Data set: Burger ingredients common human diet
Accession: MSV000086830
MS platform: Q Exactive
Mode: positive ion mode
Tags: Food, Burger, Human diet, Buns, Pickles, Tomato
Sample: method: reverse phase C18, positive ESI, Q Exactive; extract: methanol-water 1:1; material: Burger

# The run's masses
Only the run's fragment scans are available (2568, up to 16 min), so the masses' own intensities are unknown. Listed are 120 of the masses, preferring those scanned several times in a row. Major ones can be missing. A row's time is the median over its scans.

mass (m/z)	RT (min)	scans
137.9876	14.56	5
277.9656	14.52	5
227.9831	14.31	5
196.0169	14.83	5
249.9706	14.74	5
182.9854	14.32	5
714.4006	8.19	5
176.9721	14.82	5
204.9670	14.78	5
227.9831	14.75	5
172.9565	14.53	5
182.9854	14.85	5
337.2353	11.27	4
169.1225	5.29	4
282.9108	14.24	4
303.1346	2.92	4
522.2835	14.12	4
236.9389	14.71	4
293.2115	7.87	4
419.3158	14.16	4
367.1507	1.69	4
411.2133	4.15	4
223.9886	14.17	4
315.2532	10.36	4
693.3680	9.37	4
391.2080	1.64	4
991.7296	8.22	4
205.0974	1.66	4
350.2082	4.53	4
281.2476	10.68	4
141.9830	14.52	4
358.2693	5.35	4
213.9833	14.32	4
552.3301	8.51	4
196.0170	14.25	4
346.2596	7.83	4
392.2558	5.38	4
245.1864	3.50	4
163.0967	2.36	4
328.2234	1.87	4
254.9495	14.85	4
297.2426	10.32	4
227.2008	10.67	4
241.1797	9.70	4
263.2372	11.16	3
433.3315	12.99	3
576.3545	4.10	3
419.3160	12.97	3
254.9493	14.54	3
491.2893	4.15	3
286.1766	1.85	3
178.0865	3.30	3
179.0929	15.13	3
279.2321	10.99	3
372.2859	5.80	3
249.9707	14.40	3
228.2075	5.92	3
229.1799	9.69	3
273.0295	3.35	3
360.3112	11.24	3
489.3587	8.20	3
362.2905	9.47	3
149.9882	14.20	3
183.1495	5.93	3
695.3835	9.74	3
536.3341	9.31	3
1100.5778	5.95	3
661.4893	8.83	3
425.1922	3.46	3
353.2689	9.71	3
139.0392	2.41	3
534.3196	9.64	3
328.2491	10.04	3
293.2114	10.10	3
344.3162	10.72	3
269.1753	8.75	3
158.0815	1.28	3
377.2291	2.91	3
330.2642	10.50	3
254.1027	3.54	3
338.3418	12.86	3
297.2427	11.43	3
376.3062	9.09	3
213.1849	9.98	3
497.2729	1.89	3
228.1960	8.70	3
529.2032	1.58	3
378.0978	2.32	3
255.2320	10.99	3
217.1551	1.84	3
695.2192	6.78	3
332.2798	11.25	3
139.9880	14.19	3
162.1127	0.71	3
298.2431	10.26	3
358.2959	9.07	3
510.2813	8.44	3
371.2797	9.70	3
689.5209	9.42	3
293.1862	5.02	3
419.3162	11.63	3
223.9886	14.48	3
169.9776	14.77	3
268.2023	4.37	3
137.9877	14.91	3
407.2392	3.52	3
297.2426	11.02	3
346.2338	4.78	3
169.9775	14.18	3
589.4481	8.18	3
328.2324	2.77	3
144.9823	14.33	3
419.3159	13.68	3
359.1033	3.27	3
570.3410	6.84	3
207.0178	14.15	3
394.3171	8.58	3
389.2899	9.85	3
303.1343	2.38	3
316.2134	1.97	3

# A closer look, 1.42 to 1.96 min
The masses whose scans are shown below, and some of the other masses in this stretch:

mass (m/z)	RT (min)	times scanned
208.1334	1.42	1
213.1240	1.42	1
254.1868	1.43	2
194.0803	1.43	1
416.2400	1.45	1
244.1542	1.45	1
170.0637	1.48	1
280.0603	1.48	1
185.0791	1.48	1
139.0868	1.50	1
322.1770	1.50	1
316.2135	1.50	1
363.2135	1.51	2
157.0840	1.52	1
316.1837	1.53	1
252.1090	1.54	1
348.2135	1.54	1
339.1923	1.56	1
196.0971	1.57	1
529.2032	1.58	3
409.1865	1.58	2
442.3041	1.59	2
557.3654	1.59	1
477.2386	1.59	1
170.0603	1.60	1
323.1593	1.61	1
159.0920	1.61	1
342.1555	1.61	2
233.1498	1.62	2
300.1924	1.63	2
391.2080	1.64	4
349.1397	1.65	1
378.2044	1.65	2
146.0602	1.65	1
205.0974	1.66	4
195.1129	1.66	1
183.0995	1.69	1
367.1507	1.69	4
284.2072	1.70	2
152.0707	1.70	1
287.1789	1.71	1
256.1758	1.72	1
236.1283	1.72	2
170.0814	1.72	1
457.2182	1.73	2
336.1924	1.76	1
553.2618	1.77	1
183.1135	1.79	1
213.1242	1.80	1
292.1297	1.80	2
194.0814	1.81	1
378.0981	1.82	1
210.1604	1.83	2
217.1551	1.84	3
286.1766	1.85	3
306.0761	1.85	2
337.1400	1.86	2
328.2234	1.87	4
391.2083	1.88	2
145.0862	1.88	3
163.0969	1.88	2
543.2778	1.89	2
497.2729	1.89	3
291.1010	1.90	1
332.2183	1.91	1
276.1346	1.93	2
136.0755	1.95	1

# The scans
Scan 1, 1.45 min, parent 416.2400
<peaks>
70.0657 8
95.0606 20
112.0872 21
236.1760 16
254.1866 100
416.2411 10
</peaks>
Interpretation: Likely formula C19H33N3O7 ([M+H]+, ion C19H34N3O7+).
Fragment ions: 70.0657: C4H8N+; 95.0606: C5H7N2+; 112.0872: C5H10N3+; 236.1760: C13H22N3O+ (loss of C6H12O6); 254.1866: C13H24N3O2+ (loss of C6H10O5); 416.2411: precursor

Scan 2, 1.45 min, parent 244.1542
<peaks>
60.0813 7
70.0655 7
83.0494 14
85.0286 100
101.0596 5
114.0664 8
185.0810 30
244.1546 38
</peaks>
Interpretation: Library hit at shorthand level: CAR 5:1 | C12H22NO4 | [M]+. Compound class: acylcarnitine.
Fragment ions: 60.0813: C3H10N+ (loss of C9H12O4); 83.0494: C5H7O+ (loss of C7H15NO3); 85.0286: C4H5O2+ (loss of C8H17NO2); 101.0596: C5H9O2+ (loss of C7H13NO2); 185.0810: C9H13O4+ (loss of C3H9N); 244.1546: precursor

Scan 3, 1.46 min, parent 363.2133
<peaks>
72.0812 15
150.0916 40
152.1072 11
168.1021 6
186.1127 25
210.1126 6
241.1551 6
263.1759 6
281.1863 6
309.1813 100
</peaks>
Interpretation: Likely formula C16H30N2O7 ([M+H]+, ion C16H31N2O7+).
Fragment ions: 72.0812: C4H10N+; 150.0916: C9H12NO+; 152.1072: C9H14NO+; 168.1021: C9H14NO2+ (loss of C7H17NO5); 186.1127: C9H16NO3+ (loss of C7H15NO4); 241.1551: C12H21N2O3+ (loss of C4H10O4); 263.1759: C15H23N2O2+; 281.1863: C15H25N2O3+; 309.1813: C16H25N2O4+ (loss of 3 H2O)

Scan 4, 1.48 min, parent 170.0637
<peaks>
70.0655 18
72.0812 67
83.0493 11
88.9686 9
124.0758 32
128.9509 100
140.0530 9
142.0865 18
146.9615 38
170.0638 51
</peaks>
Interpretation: Ion formula probably C8H12NOS+. The call may need more than this one scan.

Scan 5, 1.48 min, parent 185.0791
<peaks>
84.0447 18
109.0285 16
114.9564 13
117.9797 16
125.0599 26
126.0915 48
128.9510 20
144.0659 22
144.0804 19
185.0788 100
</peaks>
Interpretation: Ion formula probably C7H14NaO4+. The call may need more than this one scan. Much of the strong signal is not assigned to this ion.

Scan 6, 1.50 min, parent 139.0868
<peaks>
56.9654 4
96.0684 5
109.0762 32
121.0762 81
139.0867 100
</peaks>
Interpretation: Likely formula C7H10N2O ([M+H]+, ion C7H11N2O+).
Structure candidates for C7H10N2O [M+H]+, most likely first: 2-(3-methylpyrazin-2-yl)ethanol, Cc1nccnc1CCO (0.30); 2-(6-methylpyrazin-2-yl)ethanol, Cc1cncc(CCO)n1 (0.21); 2-(5-methylpyrazin-2-yl)ethanol, Cc1cnc(CCO)cn1 (0.05); 3-(2-methyl-1H-imidazol-5-yl)prop-2-en-1-ol, Cc1ncc(C=CCO)[nH]1 (0.03); other (0.41)
Fragment ions: 109.0762: C6H9N2+ (loss of CH2O); 121.0762: C7H9N2+ (loss of H2O); 139.0867: precursor

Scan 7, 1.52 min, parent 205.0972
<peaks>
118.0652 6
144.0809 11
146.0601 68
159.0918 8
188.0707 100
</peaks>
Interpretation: Putatively Tryptophan (C11H12N2O2, [M+H]+): NC(Cc1c[nH]c2ccccc12)C(=O)O Ambiguous: O=C(O)CNCc1c[nH]c2ccccc12 fits too.
Fragment ions: 118.0652: C8H8N+ (loss of C3H5NO2); 144.0809: C10H10N+ (loss of CH3NO2); 146.0601: C9H8NO+ (loss of C2H5NO); 159.0918: C10H11N2+ (loss of CH2O2); 188.0707: C11H10NO2+ (loss of NH3)

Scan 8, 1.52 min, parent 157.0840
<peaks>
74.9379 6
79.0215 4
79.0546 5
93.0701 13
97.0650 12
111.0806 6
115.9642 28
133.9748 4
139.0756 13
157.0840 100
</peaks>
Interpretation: Ion formula probably C6H14NaO3+. The call may need more than this one scan.

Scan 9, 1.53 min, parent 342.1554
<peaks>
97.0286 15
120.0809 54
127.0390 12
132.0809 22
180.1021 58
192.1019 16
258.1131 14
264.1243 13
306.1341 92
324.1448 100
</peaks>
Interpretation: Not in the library, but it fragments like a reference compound (O=CC(NC(Cc1ccccc1)C(=O)O)C(O)C(O)C(O)CO) offset by +14.0157 = +CH2. Likely C16H23NO7, observed as [M+H]+. Treat the relationship as a lead only.
Fragment ions: 97.0286: C5H5O2+; 120.0809: C8H10N+; 127.0390: C6H7O3+; 132.0809: C9H10N+; 180.1021: C10H14NO2+ (loss of C6H10O5); 192.1019: C11H14NO2+ (loss of C5H10O5); 258.1131: C15H16NO3+; 264.1243: C14H18NO4+ (loss of C2H6O3); 306.1341: C16H20NO5+ (loss of 2 H2O); 324.1448: C16H22NO6+ (loss of H2O)

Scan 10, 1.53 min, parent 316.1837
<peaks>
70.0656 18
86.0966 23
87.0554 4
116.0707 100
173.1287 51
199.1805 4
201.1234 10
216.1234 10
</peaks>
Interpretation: Low-mass fragments fit 173.1287 C8H17N2O2+, 116.0707 C5H10NO2+, 86.0966 C5H12N+, 70.0656 C4H8N+. Commonly read as 86.0966 (leucine or isoleucine immonium), 70.0656 (proline immonium), though other structures fit. Formula: undetermined. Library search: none.

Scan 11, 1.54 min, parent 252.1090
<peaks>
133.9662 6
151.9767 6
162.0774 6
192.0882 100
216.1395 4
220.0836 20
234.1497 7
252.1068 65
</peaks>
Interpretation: Neutral losses: CH4O to 220.0836, C2H4O2 to 192.0882. Low-mass fragments fit 162.0774 C7H8N5+. Candidate ion formulas, none certain: C10H14N5O3+ 0.45. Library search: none.

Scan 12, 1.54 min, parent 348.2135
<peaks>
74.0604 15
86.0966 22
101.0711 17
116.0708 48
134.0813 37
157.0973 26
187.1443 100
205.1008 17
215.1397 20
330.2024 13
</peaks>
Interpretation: Likely formula C15H29N3O6 ([M+H]+, ion C15H30N3O6+).
Fragment ions: 74.0604: C3H8NO+; 86.0966: C5H12N+; 101.0711: C4H9N2O+; 116.0708: C5H10NO2+; 134.0813: C5H12NO3+; 157.0973: C7H13N2O2+ (loss of C8H17NO4); 187.1443: C9H19N2O2+ (loss of C6H11NO4); 215.1397: C10H19N2O3+ (loss of C5H11NO3); 330.2024: C15H28N3O5+ (loss of H2O)

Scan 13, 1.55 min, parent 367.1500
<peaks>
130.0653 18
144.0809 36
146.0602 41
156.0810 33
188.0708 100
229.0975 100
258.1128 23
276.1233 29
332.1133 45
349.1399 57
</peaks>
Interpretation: C17H22N2O7, [M+H]+: 1-beta-D-Glucopyranosyl-L-tryptophan or an isomer (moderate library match). NC(Cc1cn(C2OC(CO)C(O)C(O)C2O)c2ccccc12)C(=O)O. Class: Nucleoside and nucleotide analogues.
Fragment ions: 130.0653: C9H8N+; 144.0809: C10H10N+; 146.0602: C9H8NO+; 156.0810: C11H10N+; 188.0708: C11H10NO2+ (loss of C6H13NO5); 229.0975: C13H13N2O2+ (loss of C4H10O5); 258.1128: C15H16NO3+ (loss of C2H7NO4); 276.1233: C15H18NO4+ (loss of C2H5NO3); 332.1133: C17H18NO6+ (loss of H2O + NH3)

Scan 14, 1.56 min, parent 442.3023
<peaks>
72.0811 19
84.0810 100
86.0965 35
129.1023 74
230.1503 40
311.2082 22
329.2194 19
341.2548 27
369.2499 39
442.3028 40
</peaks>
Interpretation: Candidate ion formulas, none certain: C21H40N5O5+ 0.80. The first would be C21H39N5O5 as [M+H]+. Under C21H40N5O5+: fragments: 369.2499 C18H33N4O4+, 341.2548 C17H33N4O3+, 329.2194 C15H29N4O4+, 311.2082 C15H27N4O3+, 230.1503 C10H20N3O3+, 129.1023 C6H13N2O+, 86.0965 C5H12N+, 84.0810 C5H10N+, 72.0811 C4H10N+. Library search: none.

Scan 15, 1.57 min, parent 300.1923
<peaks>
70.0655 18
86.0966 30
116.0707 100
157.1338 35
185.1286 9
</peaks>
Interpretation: Likely formula C14H25N3O4 ([M+H]+, ion C14H26N3O4+). Likely class: Carboxylic acids and derivatives.
Structure candidates for C14H25N3O4 [M+H]+, most likely first: Ala-Ile-Pro, CCC(C)C(NC(=O)C(C)N)C(=O)N1CCCC1C(=O)O (0.11); Ala-Leu-Pro, CC(C)CC(NC(=O)C(C)N)C(=O)N1CCCC1C(=O)O (0.09); other (0.80)
Fragment ions: 70.0655: C4H8N+; 86.0966: C5H12N+; 116.0707: C5H10NO2+ (loss of C9H16N2O2); 157.1338: C8H17N2O+ (loss of C6H9NO3); 185.1286: C9H17N2O2+ (loss of C5H9NO2)

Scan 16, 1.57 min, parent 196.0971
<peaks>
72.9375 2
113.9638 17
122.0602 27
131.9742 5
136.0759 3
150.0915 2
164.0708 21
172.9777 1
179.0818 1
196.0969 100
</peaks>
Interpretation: Likely formula C10H13NO3 ([M+H]+, ion C10H14NO3+).
Fragment ions: 122.0602: C7H8NO+ (loss of C3H6O2); 136.0759: C8H10NO+ (loss of C2H4O2); 150.0915: C9H12NO+ (loss of CH2O2); 164.0708: C9H10NO2+ (loss of CH4O); 196.0969: precursor

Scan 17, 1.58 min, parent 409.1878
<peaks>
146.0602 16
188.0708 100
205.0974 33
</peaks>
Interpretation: Comes out with scan 7, and together they fit one molecule, C11H12N2O2, as [M+H]+ there and [2M+H]+ here. So this ion is probably C22H25N4O4+.
Fragment ions: 146.0602: C9H8NO+; 188.0708: C11H10NO2+; 205.0974: C11H13N2O2+

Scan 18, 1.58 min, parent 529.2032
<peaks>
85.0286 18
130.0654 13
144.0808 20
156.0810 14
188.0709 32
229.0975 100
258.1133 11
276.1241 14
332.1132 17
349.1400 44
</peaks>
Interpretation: Likely formula C23H32N2O12 ([M+H]+, ion C23H33N2O12+).
Fragment ions: 85.0286: C4H5O2+; 130.0654: C9H8N+; 144.0808: C10H10N+; 156.0810: C11H10N+; 188.0709: C11H10NO2+; 229.0975: C13H13N2O2+; 258.1133: C15H16NO3+; 276.1241: C15H18NO4+; 332.1132: C17H18NO6+ (loss of C6H15NO6); 349.1400: C17H21N2O6+ (loss of C6H12O6)

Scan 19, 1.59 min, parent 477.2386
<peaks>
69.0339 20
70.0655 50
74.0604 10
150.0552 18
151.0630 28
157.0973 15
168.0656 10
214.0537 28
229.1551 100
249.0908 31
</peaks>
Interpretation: Composition C20H37N4O7S+; not identified further.
Fragment ions: 69.0339: C4H5O+; 70.0655: C4H8N+; 74.0604: C3H8NO+; 150.0552: C8H8NO2+; 151.0630: C8H9NO2+•; 157.0973: C7H13N2O2+; 168.0656: C8H10NO3+; 214.0537: C9H12NO3S+; 229.1551: C11H21N2O3+

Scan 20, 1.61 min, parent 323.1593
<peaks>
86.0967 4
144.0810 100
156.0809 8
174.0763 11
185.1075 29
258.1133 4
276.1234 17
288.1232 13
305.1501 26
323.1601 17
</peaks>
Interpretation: Likely formula C16H22N2O5 ([M+H]+, ion C16H23N2O5+).
Structure candidates for C16H22N2O5 [M+H]+, most likely first: OCC1OC(O)C(NCCc2c[nH]c3ccccc23)C(O)C1O (in silico) (0.07); NCCc1cn(C2OC(CO)C(O)C(O)C2O)c2ccccc12 (0.06); OCC1OC(NCCc2c[nH]c3ccccc23)C(O)C(O)C1O (in silico) (0.03); other (0.84)
Fragment ions: 86.0967: C5H12N+; 144.0810: C10H10N+ (loss of C6H13NO5); 156.0809: C11H10N+ (loss of C5H13NO5); 174.0763: C7H12NO4+ (loss of C9H11NO); 185.1075: C12H13N2+ (loss of C4H10O5); 258.1133: C15H16NO3+; 276.1234: C15H18NO4+ (loss of CH5NO); 288.1232: C16H18NO4+ (loss of H2O + NH3); 305.1501: C16H21N2O4+ (loss of H2O); 323.1601: precursor

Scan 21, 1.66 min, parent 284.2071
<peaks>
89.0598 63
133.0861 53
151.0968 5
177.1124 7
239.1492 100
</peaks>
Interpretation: [M+NH4]+ of C12H26O6; best candidate, uncertain: 3,6,9,12,15-Pentaoxaheptadecan-1-ol, CCOCCOCCOCCOCCOCCO. Likely class: Organooxygen compounds.
Structure candidates for C12H26O6 [M+NH4]+, most likely first: 3,6,9,12,15-Pentaoxaheptadecan-1-ol, CCOCCOCCOCCOCCOCCO (0.55); other (0.45)
Fragment ions: 89.0598: C4H9O2+; 133.0861: C6H13O3+; 151.0968: C6H15O4+ (loss of C6H15NO2); 239.1492: C10H23O6+ (loss of C2H7N)

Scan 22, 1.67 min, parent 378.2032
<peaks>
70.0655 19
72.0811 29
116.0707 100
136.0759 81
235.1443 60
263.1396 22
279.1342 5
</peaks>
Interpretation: Likely formula C19H27N3O5 ([M+H]+, ion C19H28N3O5+).
Structure candidates for C19H27N3O5 [M+H]+, most likely first: Val-Tyr-Pro, CC(C)C(N)C(=O)NC(Cc1ccc(O)cc1)C(=O)N1CCCC1C(=O)O (0.27); Tyr-Val-Pro, CC(C)C(NC(=O)C(N)Cc1ccc(O)cc1)C(=O)N1CCCC1C(=O)O (0.20); other (0.53)
Fragment ions: 70.0655: C4H8N+; 72.0811: C4H10N+; 116.0707: C5H10NO2+; 136.0759: C8H10NO+; 235.1443: C13H19N2O2+ (loss of C6H9NO3); 263.1396: C14H19N2O3+ (loss of C5H9NO2); 279.1342: C14H19N2O4+ (loss of C5H9NO)

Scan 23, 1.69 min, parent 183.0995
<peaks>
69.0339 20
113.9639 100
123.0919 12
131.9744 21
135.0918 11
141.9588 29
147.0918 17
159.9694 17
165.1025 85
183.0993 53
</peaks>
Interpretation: Low-mass fragments fit 135.0918 C8H11N2+, 123.0919 C7H11N2+. Formula: undetermined. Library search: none.

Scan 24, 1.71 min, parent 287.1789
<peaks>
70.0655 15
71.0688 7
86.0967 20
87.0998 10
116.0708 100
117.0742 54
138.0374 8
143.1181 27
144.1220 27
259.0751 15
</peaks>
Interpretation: Low-mass fragments fit 143.1181 C7H15N2O+, 116.0708 C5H10NO2+, 86.0967 C5H12N+, 70.0655 C4H8N+. Commonly read as 86.0967 (leucine or isoleucine immonium), 70.0655 (proline immonium), though other structures fit. Formula: undetermined. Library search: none.

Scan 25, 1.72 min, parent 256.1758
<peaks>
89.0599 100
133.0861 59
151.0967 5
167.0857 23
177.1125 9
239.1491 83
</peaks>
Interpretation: C10H22O6, seen as [M+NH4]+; assigned to pentaethylene glycol, OCCOCCOCCOCCOCCO.
Structure candidates for C10H22O6 [M+NH4]+, most likely first: pentaethylene glycol, OCCOCCOCCOCCOCCO (0.90); other (0.10)
Fragment ions: 89.0599: C4H9O2+; 133.0861: C6H13O3+; 151.0967: C6H15O4+ (loss of C4H11NO2); 177.1125: C8H17O4+; 239.1491: C10H23O6+ (loss of NH3)

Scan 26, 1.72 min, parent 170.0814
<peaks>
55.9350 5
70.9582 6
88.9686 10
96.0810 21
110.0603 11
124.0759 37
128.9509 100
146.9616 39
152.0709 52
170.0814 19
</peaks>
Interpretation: Composition C8H12NO3+; not identified further. Much of the strong signal is not assigned to this ion.

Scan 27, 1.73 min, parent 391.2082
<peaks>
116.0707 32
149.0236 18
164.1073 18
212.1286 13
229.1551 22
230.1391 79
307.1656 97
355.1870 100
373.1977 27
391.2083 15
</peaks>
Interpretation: Likely formula C17H30N2O8 ([M+H]+, ion C17H31N2O8+). Likely class: Carboxylic acids and derivatives.
Structure candidates for C17H30N2O8 [M+H]+, most likely first: CC(C)CC(NCC(=O)C(O)C(O)C(O)CO)C(=O)N1CCCC1C(=O)O (in silico) (0.15); other (0.85)
Fragment ions: 116.0707: C5H10NO2+; 149.0236: C8H5O3+; 164.1073: C10H14NO+; 212.1286: C11H18NO3+ (loss of C6H13NO5); 229.1551: C11H21N2O3+ (loss of C6H10O5); 230.1391: C11H20NO4+ (loss of C6H11NO4); 307.1656: C16H23N2O4+; 355.1870: C17H27N2O6+ (loss of 2 H2O); 373.1977: C17H29N2O7+ (loss of H2O); 391.2083: precursor

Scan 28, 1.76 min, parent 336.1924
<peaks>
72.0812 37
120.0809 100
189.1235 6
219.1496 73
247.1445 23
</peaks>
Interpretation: Likely formula C17H25N3O4 ([M+H]+, ion C17H26N3O4+).
Structure candidates for C17H25N3O4 [M+H]+, most likely first: Phe-Val-Ala, CC(NC(=O)C(NC(=O)C(N)Cc1ccccc1)C(C)C)C(=O)O (0.45); Phe-Ala-Val, CC(NC(=O)C(N)Cc1ccccc1)C(=O)NC(C(=O)O)C(C)C (0.08); other (0.47)
Fragment ions: 72.0812: C4H10N+; 120.0809: C8H10N+; 189.1235: C8H17N2O3+ (loss of C9H9NO); 219.1496: C13H19N2O+ (loss of C4H7NO3); 247.1445: C14H19N2O2+ (loss of C3H7NO2)

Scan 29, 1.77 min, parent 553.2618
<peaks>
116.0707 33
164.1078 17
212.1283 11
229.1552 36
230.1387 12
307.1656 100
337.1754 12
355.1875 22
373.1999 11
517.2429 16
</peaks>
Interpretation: Neutral losses: C6H12O6 to 373.1999, C12H20O10 to 229.1552. Low-mass fragments fit 164.1078 C10H14NO+, 116.0707 C5H10NO2+. Formula: undetermined. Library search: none.

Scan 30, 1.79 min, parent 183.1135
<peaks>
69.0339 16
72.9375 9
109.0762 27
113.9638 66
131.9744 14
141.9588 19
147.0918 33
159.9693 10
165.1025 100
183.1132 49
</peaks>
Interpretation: Composition C9H15N2O2+; not identified further.
Fragment ions: 69.0339: C4H5O+ (loss of C5H10N2O); 109.0762: C6H9N2+ (loss of C3H6O2); 147.0918: C9H11N2+ (loss of 2 H2O); 165.1025: C9H13N2O+ (loss of H2O); 183.1132: precursor

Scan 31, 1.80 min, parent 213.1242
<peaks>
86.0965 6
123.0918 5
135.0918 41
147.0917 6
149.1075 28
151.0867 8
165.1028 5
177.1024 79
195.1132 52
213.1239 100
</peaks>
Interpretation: Likely formula C10H16N2O3 ([M+H]+, ion C10H17N2O3+). Likely class: Diazines.
Structure candidates for C10H16N2O3 [M+H]+, most likely first: Cc1cnc(C)c(CC(O)C(O)CO)n1 (in silico) (0.08); 4-(5,6-dimethylpyrazin-2-yl)butane-1,2,3-triol, Cc1ncc(CC(O)C(O)CO)nc1C (0.07); Cc1cnc(CC(O)C(O)CO)c(C)n1 (in silico) (0.04); other (0.81)
Fragment ions: 86.0965: C5H12N+ (loss of C5H5NO3); 123.0918: C7H11N2+ (loss of C3H6O3); 135.0918: C8H11N2+ (loss of C2H6O3); 147.0917: C9H11N2+; 149.1075: C9H13N2+ (loss of CH2O2 + H2O); 151.0867: C8H11N2O+ (loss of C2H6O2); 165.1028: C9H13N2O+ (loss of CH4O2); 177.1024: C10H13N2O+ (loss of 2 H2O); 195.1132: C10H15N2O2+ (loss of H2O); 213.1239: precursor

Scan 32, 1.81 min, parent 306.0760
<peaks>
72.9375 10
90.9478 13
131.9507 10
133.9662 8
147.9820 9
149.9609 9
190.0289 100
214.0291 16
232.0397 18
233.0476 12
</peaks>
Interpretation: Reads as iron adduct ion (FeC11H22O6+).

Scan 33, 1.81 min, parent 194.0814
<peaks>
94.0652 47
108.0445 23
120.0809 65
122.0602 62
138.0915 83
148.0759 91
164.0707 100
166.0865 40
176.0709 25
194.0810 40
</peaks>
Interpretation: Likely formula C10H11NO3 ([M+H]+, ion C10H12NO3+).
Structure candidates for C10H11NO3 [M+H]+, most likely first: O=C1C=C2NCCC3OC23C1=CCO (in silico) (0.06); 2-[4,5-bis(2-oxoethyl)-1H-pyrrol-2-yl]acetaldehyde, O=CCc1cc(CC=O)c(CC=O)[nH]1 (0.04); CC1OCCC2=C1C=NC(=O)C2C=O (0.03); other (0.87)
Fragment ions: 94.0652: C6H8N+ (loss of C4H4O3); 108.0445: C6H6NO+ (loss of C4H6O2); 120.0809: C8H10N+ (loss of C2H2O3); 122.0602: C7H8NO+ (loss of C3H4O2); 138.0915: C8H12NO+ (loss of C2O2); 148.0759: C9H10NO+ (loss of CH2O2); 164.0707: C9H10NO2+ (loss of CH2O); 166.0865: C9H12NO2+ (loss of CO); 176.0709: C10H10NO2+ (loss of H2O); 194.0810: precursor

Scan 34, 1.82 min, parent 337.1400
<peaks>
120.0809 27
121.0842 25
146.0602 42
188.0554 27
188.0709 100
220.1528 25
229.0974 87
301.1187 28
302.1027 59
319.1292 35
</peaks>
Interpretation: Likely formula C16H20N2O6 ([M+H]+, ion C16H21N2O6+).
Structure candidates for C16H20N2O6 [M+H]+, most likely first: NC(Cc1cn(C2OCC(O)C(O)C2O)c2ccccc12)C(=O)O (0.08); NC(Cc1c(C2OCC(O)C(O)C2O)[nH]c2ccccc12)C(=O)O (0.08); NC(Cc1cn(C2OC(CO)C(O)C2O)c2ccccc12)C(=O)O (in silico) (0.05); O=C(O)C1Cc2c([nH]c3ccccc23)C(C(O)C(O)C(O)CO)N1 (0.05); other (0.74)
Fragment ions: 120.0809: C8H10N+; 146.0602: C9H8NO+ (loss of C7H13NO5); 188.0554: C7H10NO5+ (loss of C9H11NO); 188.0709: C11H10NO2+ (loss of C5H11NO4); 229.0974: C13H13N2O2+ (loss of C3H8O4); 301.1187: C16H17N2O4+ (loss of 2 H2O); 302.1027: C16H16NO5+ (loss of H2O + NH3); 319.1292: C16H19N2O5+ (loss of H2O)

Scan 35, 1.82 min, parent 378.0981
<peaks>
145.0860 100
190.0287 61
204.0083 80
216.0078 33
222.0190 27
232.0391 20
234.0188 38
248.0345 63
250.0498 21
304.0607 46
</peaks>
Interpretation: Neutral losses: C6H10O4 to 232.0391. Low-mass fragments fit 145.0860 C7H13O3+. Formula: undetermined. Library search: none.

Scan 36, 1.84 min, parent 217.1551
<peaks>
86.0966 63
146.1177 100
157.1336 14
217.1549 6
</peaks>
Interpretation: Likely formula C10H20N2O3 ([M+H]+, ion C10H21N2O3+). Likely class: Carboxylic acids and derivatives.
Fragment ions: 86.0966: C5H12N+ (loss of C5H9NO3); 146.1177: C7H16NO2+ (loss of C3H5NO); 157.1336: C8H17N2O+ (loss of C2H4O2); 217.1549: precursor

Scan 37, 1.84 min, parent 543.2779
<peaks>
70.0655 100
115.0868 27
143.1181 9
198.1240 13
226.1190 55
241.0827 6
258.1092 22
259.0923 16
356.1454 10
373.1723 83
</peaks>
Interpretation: Likely formula C23H38N6O9 ([M+H]+, ion C23H39N6O9+).
Structure candidates for C23H38N6O9 [M+H]+, most likely first: CCC(C)C(NC(=O)CN)C(=O)N1CCCC1C(=O)NC(CCC(N)=O)C(=O)NC(CCC(=O)O)C(=O)O (in silico) (0.10); CC(C)CC(NC(=O)CN)C(=O)N1CCCC1C(=O)NC(CCC(N)=O)C(=O)NC(CCC(=O)O)C(=O)O (in silico) (0.07); other (0.83)
Fragment ions: 70.0655: C4H8N+; 115.0868: C5H11N2O+; 143.1181: C7H15N2O+; 198.1240: C9H16N3O2+; 226.1190: C10H16N3O3+; 258.1092: C10H16N3O5+; 259.0923: C10H15N2O6+; 356.1454: C15H22N3O7+ (loss of C8H17N3O2); 373.1723: C15H25N4O7+ (loss of C8H14N2O2)

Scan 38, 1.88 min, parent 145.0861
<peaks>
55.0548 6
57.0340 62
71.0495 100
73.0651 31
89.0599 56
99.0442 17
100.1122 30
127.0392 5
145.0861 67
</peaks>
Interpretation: Composition C7H13O3+; not identified further.
Fragment ions: 55.0548: C4H7+ (loss of C3H6O3); 57.0340: C3H5O+ (loss of C4H8O2); 71.0495: C4H7O+ (loss of C3H6O2); 73.0651: C4H9O+ (loss of C3H4O2); 89.0599: C4H9O2+ (loss of C3H4O); 99.0442: C5H7O2+ (loss of C2H6O); 145.0861: precursor

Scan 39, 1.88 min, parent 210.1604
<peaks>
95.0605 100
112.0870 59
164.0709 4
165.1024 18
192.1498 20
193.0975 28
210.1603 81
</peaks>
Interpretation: Level 3: related to the [M+H]+ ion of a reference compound, CCCCC(=O)NCCc1c[nH]cn1, with +CH2 (+14.0157 Da). That gives C11H19N3O ([M+H]+). Treat the relationship as a lead only.
Fragment ions: 95.0605: C5H7N2+ (loss of C6H13NO); 112.0870: C5H10N3+ (loss of C6H10O); 192.1498: C11H18N3+ (loss of H2O); 210.1603: precursor

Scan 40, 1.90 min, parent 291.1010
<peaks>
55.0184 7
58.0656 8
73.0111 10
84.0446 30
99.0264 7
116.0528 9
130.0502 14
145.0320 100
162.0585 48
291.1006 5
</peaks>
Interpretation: [M+H]+ of C11H18N2O5S; best candidate, uncertain: CC=CSCC(NC(=O)CCC(N)C(=O)O)C(=O)O. Likely class: Carboxylic acids and derivatives.
Structure candidates for C11H18N2O5S [M+H]+, most likely first: CC=CSCC(NC(=O)CCC(N)C(=O)O)C(=O)O (0.66); other (0.34)
Fragment ions: 55.0184: C3H3O+; 58.0656: C3H8N+; 73.0111: C3H5S+; 84.0446: C4H6NO+; 99.0264: C5H7S+ (loss of C6H12N2O5); 116.0528: C5H10NS+ (loss of C6H9NO5); 130.0502: C5H8NO3+ (loss of C6H11NO2S); 145.0320: C6H9O2S+ (loss of C5H10N2O3); 162.0585: C6H12NO2S+ (loss of C5H7NO3); 291.1006: precursor

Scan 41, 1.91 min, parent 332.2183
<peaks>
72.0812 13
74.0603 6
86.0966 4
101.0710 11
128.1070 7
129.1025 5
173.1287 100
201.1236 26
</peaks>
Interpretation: Likely formula C15H29N3O5 ([M+H]+, ion C15H30N3O5+).
Structure candidates for C15H29N3O5 [M+H]+, most likely first: Thr-Val-Leu, CC(C)CC(NC(=O)C(NC(=O)C(N)C(C)O)C(C)C)C(=O)O (0.20); Thr-Val-Ile, CCC(C)C(NC(=O)C(NC(=O)C(N)C(C)O)C(C)C)C(=O)O (0.14); other (0.66)
Fragment ions: 72.0812: C4H10N+; 74.0603: C3H8NO+; 86.0966: C5H12N+; 101.0710: C4H9N2O+; 128.1070: C7H14NO+; 129.1025: C6H13N2O+; 173.1287: C8H17N2O2+ (loss of C7H13NO3); 201.1236: C9H17N2O3+ (loss of C6H13NO2)

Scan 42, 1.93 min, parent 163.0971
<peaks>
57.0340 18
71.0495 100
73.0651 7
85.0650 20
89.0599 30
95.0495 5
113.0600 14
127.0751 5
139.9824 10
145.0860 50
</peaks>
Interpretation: [M+H]+ of C7H14O4, probably 1-butyrylglycerol, CCCC(=O)OCC(O)CO.
Structure candidates for C7H14O4 [M+H]+, most likely first: 1-butyrylglycerol, CCCC(=O)OCC(O)CO (0.74); other (0.26)
Fragment ions: 57.0340: C3H5O+ (loss of C4H10O3); 71.0495: C4H7O+ (loss of C3H8O3); 73.0651: C4H9O+ (loss of C3H6O3); 85.0650: C5H9O+ (loss of C2H6O3); 89.0599: C4H9O2+ (loss of C3H6O2); 95.0495: C6H7O+; 113.0600: C6H9O2+; 127.0751: C7H11O2+ (loss of 2 H2O); 145.0860: C7H13O3+ (loss of H2O)

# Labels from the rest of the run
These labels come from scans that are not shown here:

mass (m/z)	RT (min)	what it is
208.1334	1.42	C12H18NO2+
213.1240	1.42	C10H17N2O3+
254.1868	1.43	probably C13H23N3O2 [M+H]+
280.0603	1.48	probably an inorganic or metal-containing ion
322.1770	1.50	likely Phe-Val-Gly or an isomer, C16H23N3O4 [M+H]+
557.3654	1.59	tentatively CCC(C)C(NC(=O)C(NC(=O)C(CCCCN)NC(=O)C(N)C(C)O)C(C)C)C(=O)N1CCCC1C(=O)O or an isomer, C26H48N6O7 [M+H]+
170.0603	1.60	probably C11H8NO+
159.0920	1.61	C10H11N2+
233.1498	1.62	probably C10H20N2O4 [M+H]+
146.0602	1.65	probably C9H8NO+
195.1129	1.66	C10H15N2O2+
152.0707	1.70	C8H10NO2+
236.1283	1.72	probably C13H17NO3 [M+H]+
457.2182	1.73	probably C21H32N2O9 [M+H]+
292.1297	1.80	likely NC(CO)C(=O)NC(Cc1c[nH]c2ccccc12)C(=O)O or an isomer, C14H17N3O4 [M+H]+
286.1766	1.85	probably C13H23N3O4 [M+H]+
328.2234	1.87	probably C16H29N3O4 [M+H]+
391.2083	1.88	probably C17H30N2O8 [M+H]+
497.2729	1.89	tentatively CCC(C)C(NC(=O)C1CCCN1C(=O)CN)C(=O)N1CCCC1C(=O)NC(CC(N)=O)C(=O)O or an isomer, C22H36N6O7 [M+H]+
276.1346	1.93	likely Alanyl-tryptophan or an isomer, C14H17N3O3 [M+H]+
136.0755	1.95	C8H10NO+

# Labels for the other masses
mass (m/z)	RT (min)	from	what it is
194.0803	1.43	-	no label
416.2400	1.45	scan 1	probably C19H33N3O7 [M+H]+
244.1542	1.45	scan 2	putatively CAR 5:1, C12H22NO4 [M]+
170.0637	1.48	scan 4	tentatively C8H12NOS+
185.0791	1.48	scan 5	tentatively C7H14NaO4+ (the spectrum may be mixed)
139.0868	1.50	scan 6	probably C7H10N2O [M+H]+
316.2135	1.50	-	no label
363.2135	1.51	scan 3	probably C16H30N2O7 [M+H]+
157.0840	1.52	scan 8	tentatively C6H14NaO3+
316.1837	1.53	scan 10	no label
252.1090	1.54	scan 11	no label
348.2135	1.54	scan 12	probably C15H29N3O6 [M+H]+
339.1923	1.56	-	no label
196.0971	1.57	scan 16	probably C10H13NO3 [M+H]+
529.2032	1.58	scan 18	probably C23H32N2O12 [M+H]+
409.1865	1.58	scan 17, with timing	probably [2M+H]+ of the molecule that gives 205.0974 (putatively Tryptophan or an isomer)
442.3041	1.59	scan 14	no label
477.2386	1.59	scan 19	C20H37N4O7S+
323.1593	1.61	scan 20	probably C16H22N2O5 [M+H]+
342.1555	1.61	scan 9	probably C16H23NO7 [M+H]+
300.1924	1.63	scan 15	probably C14H25N3O4 [M+H]+
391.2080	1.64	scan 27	probably C17H30N2O8 [M+H]+
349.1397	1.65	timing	probably [M+H-H2O]+ of the molecule that gives 367.1507 (tentatively 1-beta-D-Glucopyranosyl-L-tryptophan or an isomer)
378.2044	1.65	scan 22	probably C19H27N3O5 [M+H]+
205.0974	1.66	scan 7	putatively Tryptophan or an isomer, C11H12N2O2 [M+H]+
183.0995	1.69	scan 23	no label
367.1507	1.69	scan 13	tentatively 1-beta-D-Glucopyranosyl-L-tryptophan or an isomer, C17H22N2O7 [M+H]+
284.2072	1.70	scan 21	tentatively 3,6,9,12,15-Pentaoxaheptadecan-1-ol, C12H26O6 [M+NH4]+, usually a lab contaminant
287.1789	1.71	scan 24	no label
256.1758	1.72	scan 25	pentaethylene glycol, C10H22O6 [M+NH4]+, usually a lab contaminant
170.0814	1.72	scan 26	probably C8H12NO3+ (the spectrum may be mixed)
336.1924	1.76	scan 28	probably C17H25N3O4 [M+H]+
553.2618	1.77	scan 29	no label
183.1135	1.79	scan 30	C9H15N2O2+
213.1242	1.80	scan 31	probably C10H16N2O3 [M+H]+
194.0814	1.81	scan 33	probably C10H11NO3 [M+H]+
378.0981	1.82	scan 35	no label
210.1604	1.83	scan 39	probably C11H19N3O [M+H]+
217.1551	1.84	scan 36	probably C10H20N2O3 [M+H]+
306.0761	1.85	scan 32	probably an iron adduct ion
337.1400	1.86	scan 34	probably C16H20N2O6 [M+H]+
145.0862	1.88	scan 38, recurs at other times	C7H13O3+ (perhaps background, or a peak's tail)
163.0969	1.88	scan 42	likely 1-butyrylglycerol, C7H14O4 [M+H]+
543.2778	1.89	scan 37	probably C23H38N6O9 [M+H]+
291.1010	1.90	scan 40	tentatively CC=CSCC(NC(=O)CCC(N)C(=O)O)C(=O)O, C11H18N2O5S [M+H]+
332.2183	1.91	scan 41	probably C15H29N3O5 [M+H]+

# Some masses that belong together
- At 1.66 min, 2 masses probably come from one molecule, putatively Tryptophan or an isomer (C11H12N2O2): 205.0974 [M+H]+ and 409.1865 [2M+H]+.
- At 1.69 min, 2 masses probably come from one molecule, tentatively 1-beta-D-Glucopyranosyl-L-tryptophan or an isomer (C17H22N2O7): 367.1507 [M+H]+ and 349.1397 [M+H-H2O]+.